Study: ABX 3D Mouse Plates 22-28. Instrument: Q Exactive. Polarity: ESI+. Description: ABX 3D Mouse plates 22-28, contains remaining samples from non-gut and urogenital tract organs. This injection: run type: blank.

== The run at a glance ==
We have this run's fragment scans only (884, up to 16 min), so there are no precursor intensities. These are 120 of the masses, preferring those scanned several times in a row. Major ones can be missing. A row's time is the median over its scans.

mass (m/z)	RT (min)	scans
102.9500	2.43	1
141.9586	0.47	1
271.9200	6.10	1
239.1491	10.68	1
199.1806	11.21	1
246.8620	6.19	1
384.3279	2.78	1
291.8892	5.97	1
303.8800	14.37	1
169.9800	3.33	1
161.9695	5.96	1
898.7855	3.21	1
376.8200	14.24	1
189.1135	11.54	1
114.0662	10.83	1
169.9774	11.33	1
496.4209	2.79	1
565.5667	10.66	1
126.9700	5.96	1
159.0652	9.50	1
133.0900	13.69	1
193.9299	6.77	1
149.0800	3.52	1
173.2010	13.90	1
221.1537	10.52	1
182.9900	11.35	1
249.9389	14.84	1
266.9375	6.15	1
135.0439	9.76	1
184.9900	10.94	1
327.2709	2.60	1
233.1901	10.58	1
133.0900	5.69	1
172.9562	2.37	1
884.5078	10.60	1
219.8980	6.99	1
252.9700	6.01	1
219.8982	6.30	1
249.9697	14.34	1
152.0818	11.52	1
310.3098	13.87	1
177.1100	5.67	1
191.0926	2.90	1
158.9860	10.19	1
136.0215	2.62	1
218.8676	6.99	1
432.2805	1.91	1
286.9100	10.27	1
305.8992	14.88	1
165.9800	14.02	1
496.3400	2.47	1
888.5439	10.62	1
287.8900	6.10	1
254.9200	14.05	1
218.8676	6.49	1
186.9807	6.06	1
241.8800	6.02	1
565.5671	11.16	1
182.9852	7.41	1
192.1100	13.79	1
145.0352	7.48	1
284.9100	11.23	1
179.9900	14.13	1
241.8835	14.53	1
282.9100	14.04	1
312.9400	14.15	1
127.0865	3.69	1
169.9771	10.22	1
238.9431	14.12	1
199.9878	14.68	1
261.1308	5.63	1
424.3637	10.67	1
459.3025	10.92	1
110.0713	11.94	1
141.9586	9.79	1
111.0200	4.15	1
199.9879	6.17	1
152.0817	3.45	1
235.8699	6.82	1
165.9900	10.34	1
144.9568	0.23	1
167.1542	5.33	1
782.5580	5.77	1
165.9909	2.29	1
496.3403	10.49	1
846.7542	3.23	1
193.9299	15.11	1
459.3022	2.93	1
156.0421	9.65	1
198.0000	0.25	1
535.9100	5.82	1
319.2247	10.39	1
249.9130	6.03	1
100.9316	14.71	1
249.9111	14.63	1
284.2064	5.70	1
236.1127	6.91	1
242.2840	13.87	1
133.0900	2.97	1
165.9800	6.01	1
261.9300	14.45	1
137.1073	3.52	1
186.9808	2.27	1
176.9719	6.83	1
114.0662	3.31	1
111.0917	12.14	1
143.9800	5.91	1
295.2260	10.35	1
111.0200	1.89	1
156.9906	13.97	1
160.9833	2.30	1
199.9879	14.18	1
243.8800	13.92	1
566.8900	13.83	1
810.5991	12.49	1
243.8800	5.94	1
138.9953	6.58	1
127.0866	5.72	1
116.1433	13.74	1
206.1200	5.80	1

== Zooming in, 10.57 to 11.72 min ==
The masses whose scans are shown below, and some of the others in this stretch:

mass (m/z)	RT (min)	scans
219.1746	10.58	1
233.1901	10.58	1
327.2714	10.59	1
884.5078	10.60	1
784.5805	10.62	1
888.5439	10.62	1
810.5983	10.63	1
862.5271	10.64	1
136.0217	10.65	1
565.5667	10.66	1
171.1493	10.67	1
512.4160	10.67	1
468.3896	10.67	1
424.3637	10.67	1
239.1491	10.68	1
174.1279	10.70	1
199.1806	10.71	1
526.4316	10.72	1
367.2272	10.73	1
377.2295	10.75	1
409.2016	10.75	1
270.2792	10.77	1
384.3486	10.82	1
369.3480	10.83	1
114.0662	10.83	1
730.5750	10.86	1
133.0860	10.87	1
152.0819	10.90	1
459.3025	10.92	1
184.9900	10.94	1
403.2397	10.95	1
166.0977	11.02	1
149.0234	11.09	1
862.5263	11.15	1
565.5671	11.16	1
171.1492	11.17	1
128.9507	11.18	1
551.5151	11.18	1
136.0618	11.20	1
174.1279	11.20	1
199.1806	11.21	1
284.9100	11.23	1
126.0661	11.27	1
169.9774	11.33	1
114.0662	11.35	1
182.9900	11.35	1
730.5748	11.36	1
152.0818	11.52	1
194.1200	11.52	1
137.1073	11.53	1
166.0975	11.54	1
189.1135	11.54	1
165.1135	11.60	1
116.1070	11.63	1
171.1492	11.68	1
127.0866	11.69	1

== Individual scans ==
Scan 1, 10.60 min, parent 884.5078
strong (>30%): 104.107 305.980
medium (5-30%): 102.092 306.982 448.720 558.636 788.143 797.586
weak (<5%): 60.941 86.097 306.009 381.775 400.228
Unknown.

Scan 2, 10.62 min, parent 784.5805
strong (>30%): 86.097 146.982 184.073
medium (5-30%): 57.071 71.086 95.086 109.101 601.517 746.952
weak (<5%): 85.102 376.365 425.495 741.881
The ion is C42H84NNaO8P+. Estimated probability 0.95.
Annotated peaks:
  57.071 C4H9+
  71.086 C5H11+
  85.102 C6H13+
  86.097 C5H12N+
  95.086 C7H11+
  109.101 C8H13+
  146.982 C2H5NaO4P+

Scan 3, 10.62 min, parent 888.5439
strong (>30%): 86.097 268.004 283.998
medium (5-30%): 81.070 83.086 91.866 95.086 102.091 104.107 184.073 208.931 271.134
Unknown.

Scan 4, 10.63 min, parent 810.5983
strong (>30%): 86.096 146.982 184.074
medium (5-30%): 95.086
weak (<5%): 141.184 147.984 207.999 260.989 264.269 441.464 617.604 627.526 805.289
Ion C46H85NO8P+, likely [M+H]+ of C46H84NO8P; structure open. This scan alone may not settle the call. Estimated probability 0.86.
Annotated peaks:
  86.096 C5H12N+
  95.086 C7H11+
  184.074 C5H15NO4P+

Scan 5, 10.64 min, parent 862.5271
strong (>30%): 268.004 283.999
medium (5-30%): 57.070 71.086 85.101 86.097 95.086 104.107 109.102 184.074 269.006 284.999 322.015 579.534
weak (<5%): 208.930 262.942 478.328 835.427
Tentative composition C47H77NO11P+. This scan alone may not settle the call.

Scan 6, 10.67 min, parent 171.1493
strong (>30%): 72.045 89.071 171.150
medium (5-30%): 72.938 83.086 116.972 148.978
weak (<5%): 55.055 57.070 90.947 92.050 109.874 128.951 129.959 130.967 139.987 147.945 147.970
Ion C9H19N2O+, likely [M+H]+ of C9H18N2O; structure open. Estimated probability 0.99.
Annotated peaks:
  72.045 C3H6NO+ loss of C6H13N
  83.086 C6H11+ loss of C3H8N2O
  89.071 C3H9N2O+ loss of C6H10
  171.150 C9H19N2O+ precursor
Candidates for C9H18N2O [M+H]+, with the chance of each:
  30% 3-Cyclohexyl-1,1-dimethylurea, CN(C)C(=O)NC1CCCCC1
  70% not listed

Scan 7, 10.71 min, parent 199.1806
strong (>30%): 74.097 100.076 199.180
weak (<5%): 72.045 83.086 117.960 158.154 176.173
Ion C11H23N2O+, likely [M+H]+ of C11H22N2O; structure open. Estimated probability 0.95.
Annotated peaks:
  72.045 C3H6NO+
  74.097 C4H12N+
  83.086 C6H11+
  100.076 C5H10NO+ loss of C6H13N
  158.154 C9H20NO+ loss of C2H3N
  199.180 C11H23N2O+ precursor
Candidates for C11H22N2O [M+H]+, with the chance of each:
  20% 3-cyclohexyl-1,1-diethylurea, CCN(CC)C(=O)NC1CCCCC1
  80% not listed

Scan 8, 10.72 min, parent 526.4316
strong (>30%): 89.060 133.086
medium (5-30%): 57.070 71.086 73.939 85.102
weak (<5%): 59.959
Tentatively CCCCCCCCCCCCCOCCOCCOCCOCCOCCOCCOCCO or a related isomer (C27H56O8, [M+NH4]+). Estimated probability 0.52.
Annotated peaks:
  57.070 C4H9+
  71.086 C5H11+
  85.102 C6H13+
Candidates for C27H56O8 [M+NH4]+, with the chance of each:
  40% CCCCCCCCCCCCCOCCOCCOCCOCCOCCOCCOCCO
  4% CC(C)CCCCCCCCCCOCCOCCOCCOCCOCCOCCOCCO
  56% not listed

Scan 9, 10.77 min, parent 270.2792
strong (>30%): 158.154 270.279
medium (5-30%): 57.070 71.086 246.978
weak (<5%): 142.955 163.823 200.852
Ion C17H36NO+, likely [M+H]+ of C17H35NO; structure open. Estimated probability 0.96.
Annotated peaks:
  57.070 C4H9+
  71.086 C5H11+
  158.154 C9H20NO+
  270.279 C17H36NO+ precursor
Candidates for C17H35NO [M+H]+, with the chance of each:
  15% N,N-bis(2-ethylhexyl)formamide, CCCCC(CC)CN(C=O)CC(CC)CCCC
  6% N,N-dioctylformamide, CCCCCCCCN(C=O)CCCCCCCC
  4% N-octylnonanamide, CCCCCCCCNC(=O)CCCCCCCC
  75% not listed

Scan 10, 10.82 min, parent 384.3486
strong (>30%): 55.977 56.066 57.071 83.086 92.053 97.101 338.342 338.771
Ion C23H46NO3+, likely [M+H]+ of C23H45NO3; structure open. Estimated probability 0.74.
Annotated peaks:
  57.071 C4H9+
  83.086 C6H11+
  97.101 C7H13+
  338.342 C22H44NO+ loss of CH2O2
Candidates for C23H45NO3 [M+H]+, with the chance of each:
  44% Serinolamide A, CCCCCCCCCCCCCC=CCCC(=O)N(C)C(CO)COC
  56% not listed

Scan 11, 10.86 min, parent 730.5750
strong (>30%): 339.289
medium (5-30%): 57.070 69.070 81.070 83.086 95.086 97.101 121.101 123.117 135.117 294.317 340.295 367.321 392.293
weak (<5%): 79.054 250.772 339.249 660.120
The ion is C41H81NO7P+. Estimated probability 1.00. Likely class: Glycerophospholipids.
Annotated peaks:
  57.070 C4H9+
  69.070 C5H9+
  79.054 C6H7+
  81.070 C6H9+
  83.086 C6H11+
  95.086 C7H11+
  97.101 C7H13+
  121.101 C9H13+
  123.117 C9H15+
  135.117 C10H15+
  294.317 C20H40N+
  339.289 C21H39O3+
  367.321 C23H43O3+

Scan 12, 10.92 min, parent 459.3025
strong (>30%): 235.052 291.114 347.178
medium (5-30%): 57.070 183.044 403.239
Ion C28H44O3P+, likely [M+H]+ of C28H43O3P; structure open. Estimated probability 0.89.
Annotated peaks:
  57.070 C4H9+
  235.052 C12H12O3P+
  291.114 C16H20O3P+
  347.178 C20H28O3P+
  403.239 C24H36O3P+ loss of C4H8
Candidates for C28H43O3P [M+H]+, with the chance of each:
  38% bis(2,4-ditert-butylphenyl) hydrogen phosphite, CC(C)(C)c1ccc(OP(O)Oc2ccc(C(C)(C)C)cc2C(C)(C)C)c(C(C)(C)C)c1
  3% bis(3,5-ditert-butylphenyl) hydrogen phosphite, CC(C)(C)c1cc(OP(O)Oc2cc(C(C)(C)C)cc(C(C)(C)C)c2)cc(C(C)(C)C)c1
  3% bis(3,4-ditert-butylphenyl) hydrogen phosphite, CC(C)(C)c1ccc(OP(O)Oc2ccc(C(C)(C)C)c(C(C)(C)C)c2)cc1C(C)(C)C
  56% not listed

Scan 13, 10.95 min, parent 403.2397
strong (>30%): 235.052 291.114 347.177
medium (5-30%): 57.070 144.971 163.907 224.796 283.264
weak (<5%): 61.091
Ion C24H36O3P+, likely [M+H]+ of C24H35O3P; structure open. Estimated probability 0.97.
Annotated peaks:
  57.070 C4H9+
  235.052 C12H12O3P+
  291.114 C16H20O3P+
  347.177 C20H28O3P+ loss of C4H8
Candidates for C24H35O3P [M+H]+, with the chance of each:
  12% CC(C)(C)c1ccc(OP(O)Oc2ccc(C(C)(C)C)cc2C(C)(C)C)cc1
  9% CC(C)(C)c1ccc(OP(O)Oc2ccccc2C(C)(C)C)c(C(C)(C)C)c1
  4% CCCCOP(Oc1ccc(C(C)(C)C)cc1)Oc1ccc(C(C)(C)C)cc1 (in silico)
  75% not listed

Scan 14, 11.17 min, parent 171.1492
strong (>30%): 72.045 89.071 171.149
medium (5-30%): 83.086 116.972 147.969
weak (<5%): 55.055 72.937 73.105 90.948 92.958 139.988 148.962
Ion C9H19N2O+, likely [M+H]+ of C9H18N2O; structure open. Estimated probability 0.98.
Annotated peaks:
  72.045 C3H6NO+ loss of C6H13N
  83.086 C6H11+ loss of C3H8N2O
  89.071 C3H9N2O+ loss of C6H10
  171.149 C9H19N2O+ precursor
Candidates for C9H18N2O [M+H]+, with the chance of each:
  29% 3-Cyclohexyl-1,1-dimethylurea, CN(C)C(=O)NC1CCCCC1
  71% not listed

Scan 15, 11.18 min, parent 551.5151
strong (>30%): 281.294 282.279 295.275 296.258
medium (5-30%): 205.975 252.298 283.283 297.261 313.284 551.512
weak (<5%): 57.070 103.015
Tentative composition C34H67N2O3+. Estimated probability 0.84.
Annotated peaks:
  57.070 C4H9+
  281.294 C18H37N2+
  282.279 C18H36NO+
  295.275 C18H35N2O+
  296.258 C18H34NO2+
  313.284 C18H37N2O2+
  551.512 C34H67N2O3+ precursor

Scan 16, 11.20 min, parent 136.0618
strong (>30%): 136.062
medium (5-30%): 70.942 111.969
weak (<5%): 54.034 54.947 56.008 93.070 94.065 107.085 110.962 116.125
Tentative composition C5H6N5+.

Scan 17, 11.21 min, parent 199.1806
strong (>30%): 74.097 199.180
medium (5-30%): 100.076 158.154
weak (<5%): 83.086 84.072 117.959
Ion C11H23N2O+, likely [M+H]+ of C11H22N2O; structure open. Estimated probability 0.98.
Annotated peaks:
  74.097 C4H12N+
  100.076 C5H10NO+ loss of C6H13N
  158.154 C9H20NO+ loss of C2H3N
  199.180 C11H23N2O+ precursor
Candidates for C11H22N2O [M+H]+, with the chance of each:
  18% 3-cyclohexyl-1,1-diethylurea, CCN(CC)C(=O)NC1CCCCC1
  82% not listed

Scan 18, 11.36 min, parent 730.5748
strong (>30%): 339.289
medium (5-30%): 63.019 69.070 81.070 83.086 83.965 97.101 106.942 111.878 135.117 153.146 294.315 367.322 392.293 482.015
The ion is C41H81NO7P+. Estimated probability 1.00. Likely class: Glycerophospholipids.
Annotated peaks:
  69.070 C5H9+
  81.070 C6H9+
  83.086 C6H11+
  97.101 C7H13+
  135.117 C10H15+
  294.315 C20H40N+
  339.289 C21H39O3+
  367.322 C23H43O3+

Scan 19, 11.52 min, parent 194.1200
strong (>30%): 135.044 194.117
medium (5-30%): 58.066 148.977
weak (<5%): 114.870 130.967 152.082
The ion is C11H16NO2+. Estimated probability 0.92.
Annotated peaks:
  58.066 C3H8N+
  135.044 C8H7O2+ loss of C3H9N
  194.117 C11H16NO2+ precursor

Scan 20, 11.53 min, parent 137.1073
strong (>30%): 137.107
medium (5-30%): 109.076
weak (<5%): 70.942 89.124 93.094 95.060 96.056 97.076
Ion C8H13N2+, likely [M+H]+ of C8H12N2; structure open. Estimated probability 0.92.
Annotated peaks:
  95.060 C5H7N2+ loss of C3H6
  97.076 C5H9N2+ loss of C3H4
  109.076 C6H9N2+ loss of C2H4
  137.107 C8H13N2+ precursor
Candidates for C8H12N2 [M+H]+, with the chance of each:
  13% 2-Methyl-3-propylpyrazine, CCCc1nccnc1C
  7% 2-Methyl-5-propylpyrazine, CCCc1cnc(C)cn1
  5% 2-cyclobutyl-1-methylimidazole, Cn1ccnc1C1CCC1
  75% not listed

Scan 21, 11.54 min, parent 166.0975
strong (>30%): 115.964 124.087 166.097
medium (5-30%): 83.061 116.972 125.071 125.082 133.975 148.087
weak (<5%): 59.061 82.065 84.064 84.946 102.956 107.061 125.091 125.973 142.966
Ion C8H12N3O+, likely [M+H]+ of C8H11N3O; structure open. Estimated probability 0.94.
Annotated peaks:
  83.061 C4H7N2+ loss of C4H5NO
  124.087 C6H10N3+ loss of C2H2O
  125.071 C6H9N2O+ loss of C2H3N
  148.087 C8H10N3+ loss of H2O
  166.097 C8H12N3O+ precursor

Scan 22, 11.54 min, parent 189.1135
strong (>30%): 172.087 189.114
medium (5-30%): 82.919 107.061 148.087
The ion is C10H13N4+. Estimated probability 0.99.
Annotated peaks:
  107.061 C6H7N2+ loss of C4H6N2
  148.087 C8H10N3+ loss of C2H3N
  172.087 C10H10N3+ loss of NH3
  189.114 C10H13N4+ precursor

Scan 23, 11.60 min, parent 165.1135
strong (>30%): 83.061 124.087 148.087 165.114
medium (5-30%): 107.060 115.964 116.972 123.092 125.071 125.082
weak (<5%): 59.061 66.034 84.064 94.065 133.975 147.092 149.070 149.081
The ion is C8H13N4+. Estimated probability 1.00.
Annotated peaks:
  83.061 C4H7N2+ loss of C4H6N2
  107.060 C6H7N2+ loss of C2H6N2
  123.092 C7H11N2+ loss of CH2N2
  124.087 C6H10N3+ loss of C2H3N
  125.082 C5H9N4+ loss of C3H4
  148.087 C8H10N3+ loss of NH3
  165.114 C8H13N4+ precursor

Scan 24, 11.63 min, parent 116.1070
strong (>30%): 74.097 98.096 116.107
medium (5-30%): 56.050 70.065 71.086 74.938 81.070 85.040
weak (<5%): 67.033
The ion is C6H14NO+. Estimated probability 1.00.
Annotated peaks:
  56.050 C3H6N+ loss of C3H8O
  70.065 C4H8N+ loss of C2H6O
  71.086 C5H11+ loss of CH3NO
  74.097 C4H12N+ loss of C2H2O
  81.070 C6H9+ loss of H2O + NH3
  98.096 C6H12N+ loss of H2O
  116.107 C6H14NO+ precursor

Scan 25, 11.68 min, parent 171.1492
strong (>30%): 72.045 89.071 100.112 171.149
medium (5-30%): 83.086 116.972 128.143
Ion C9H19N2O+, likely [M+H]+ of C9H18N2O; structure open. Estimated probability 0.92.
Annotated peaks:
  72.045 C3H6NO+ loss of C6H13N
  83.086 C6H11+ loss of C3H8N2O
  89.071 C3H9N2O+ loss of C6H10
  100.112 C6H14N+ loss of C3H5NO
  128.143 C8H18N+ loss of HNCO
  171.149 C9H19N2O+ precursor

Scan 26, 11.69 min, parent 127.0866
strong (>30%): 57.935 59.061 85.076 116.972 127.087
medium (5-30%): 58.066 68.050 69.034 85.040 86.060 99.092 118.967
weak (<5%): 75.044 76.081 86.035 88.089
Ion C6H11N2O+, likely [M+H]+ of C6H10N2O; structure open. Estimated probability 0.92.
Annotated peaks:
  58.066 C3H8N+ loss of C3H3NO
  59.061 C2H7N2+ loss of C4H4O
  68.050 C4H6N+ loss of C2H5NO
  69.034 C4H5O+ loss of C2H6N2
  85.040 C3H5N2O+ loss of C3H6
  85.076 C4H9N2+ loss of C2H2O
  86.060 C4H8NO+ loss of C2H3N
  99.092 C5H11N2+ loss of CO
  127.087 C6H11N2O+ precursor
Candidates for C6H10N2O [M+H]+, with the chance of each:
  33% 2,4-dimethyl-4,5-dihydro-1H-pyrimidin-6-one, CC1=NC(C)CC(=O)N1
  3% 2-methyl-1,4,5,6-tetrahydro-1,3-diazepin-7-one, CC1=NCCCC(=O)N1
  64% not listed

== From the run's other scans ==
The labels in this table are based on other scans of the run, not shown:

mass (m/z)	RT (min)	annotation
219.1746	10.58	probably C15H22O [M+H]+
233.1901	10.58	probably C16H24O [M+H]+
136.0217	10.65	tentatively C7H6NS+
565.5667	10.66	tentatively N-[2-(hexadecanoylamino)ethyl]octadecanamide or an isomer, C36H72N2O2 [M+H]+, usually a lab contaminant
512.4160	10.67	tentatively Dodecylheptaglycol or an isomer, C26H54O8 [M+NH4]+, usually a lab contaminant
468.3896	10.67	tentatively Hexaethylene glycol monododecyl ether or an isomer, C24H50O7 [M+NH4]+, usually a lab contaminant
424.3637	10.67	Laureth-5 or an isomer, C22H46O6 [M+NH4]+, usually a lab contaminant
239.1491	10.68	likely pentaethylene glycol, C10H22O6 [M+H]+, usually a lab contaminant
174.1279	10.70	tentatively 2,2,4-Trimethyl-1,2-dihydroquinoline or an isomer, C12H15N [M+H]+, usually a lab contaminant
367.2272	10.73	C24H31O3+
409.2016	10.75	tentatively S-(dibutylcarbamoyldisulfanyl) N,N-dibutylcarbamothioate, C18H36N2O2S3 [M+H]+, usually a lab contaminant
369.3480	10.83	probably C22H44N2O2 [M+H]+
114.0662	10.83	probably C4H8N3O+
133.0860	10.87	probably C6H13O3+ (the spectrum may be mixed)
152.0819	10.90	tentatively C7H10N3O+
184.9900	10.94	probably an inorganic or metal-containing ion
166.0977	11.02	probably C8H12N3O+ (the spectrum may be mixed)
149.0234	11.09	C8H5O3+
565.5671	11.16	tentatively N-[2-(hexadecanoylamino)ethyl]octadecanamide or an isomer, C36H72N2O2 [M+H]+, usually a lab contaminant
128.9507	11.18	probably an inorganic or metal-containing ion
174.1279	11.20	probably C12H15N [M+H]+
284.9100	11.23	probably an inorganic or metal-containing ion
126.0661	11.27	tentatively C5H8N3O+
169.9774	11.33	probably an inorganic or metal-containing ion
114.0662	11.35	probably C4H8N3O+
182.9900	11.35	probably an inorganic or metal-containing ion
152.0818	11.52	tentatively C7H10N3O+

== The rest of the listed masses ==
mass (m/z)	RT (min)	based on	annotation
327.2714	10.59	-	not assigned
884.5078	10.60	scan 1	not assigned
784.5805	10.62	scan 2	C42H84NNaO8P+
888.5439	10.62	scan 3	not assigned
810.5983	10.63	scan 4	probably C46H84NO8P [M+H]+
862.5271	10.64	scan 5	tentatively C47H77NO11P+
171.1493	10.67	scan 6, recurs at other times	probably C9H18N2O [M+H]+ (perhaps background, or a peak's tail)
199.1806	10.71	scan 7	probably C11H22N2O [M+H]+
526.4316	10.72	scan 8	tentatively CCCCCCCCCCCCCOCCOCCOCCOCCOCCOCCOCCO or an isomer, C27H56O8 [M+NH4]+, usually a lab contaminant
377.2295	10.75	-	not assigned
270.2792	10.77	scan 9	probably C17H35NO [M+H]+
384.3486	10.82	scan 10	probably C23H45NO3 [M+H]+
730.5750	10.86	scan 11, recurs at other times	C41H81NO7P+ (perhaps background, or a peak's tail)
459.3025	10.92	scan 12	probably C28H43O3P [M+H]+
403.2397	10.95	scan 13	probably C24H35O3P [M+H]+
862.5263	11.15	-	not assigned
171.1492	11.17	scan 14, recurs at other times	probably C9H18N2O [M+H]+ (perhaps background, or a peak's tail)
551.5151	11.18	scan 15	tentatively C34H67N2O3+
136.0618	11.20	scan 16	tentatively C5H6N5+
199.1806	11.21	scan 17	probably C11H22N2O [M+H]+
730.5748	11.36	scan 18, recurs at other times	C41H81NO7P+ (perhaps background, or a peak's tail)
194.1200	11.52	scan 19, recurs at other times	C11H16NO2+ (perhaps background, or a peak's tail)
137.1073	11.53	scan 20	probably C8H12N2 [M+H]+
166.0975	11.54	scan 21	probably C8H11N3O [M+H]+
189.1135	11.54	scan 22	C10H13N4+
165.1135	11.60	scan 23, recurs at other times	C8H13N4+ (perhaps background, or a peak's tail)
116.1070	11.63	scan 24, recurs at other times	C6H14NO+ (perhaps background, or a peak's tail)
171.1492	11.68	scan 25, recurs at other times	probably C9H18N2O [M+H]+ (perhaps background, or a peak's tail)
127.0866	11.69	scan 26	probably C6H10N2O [M+H]+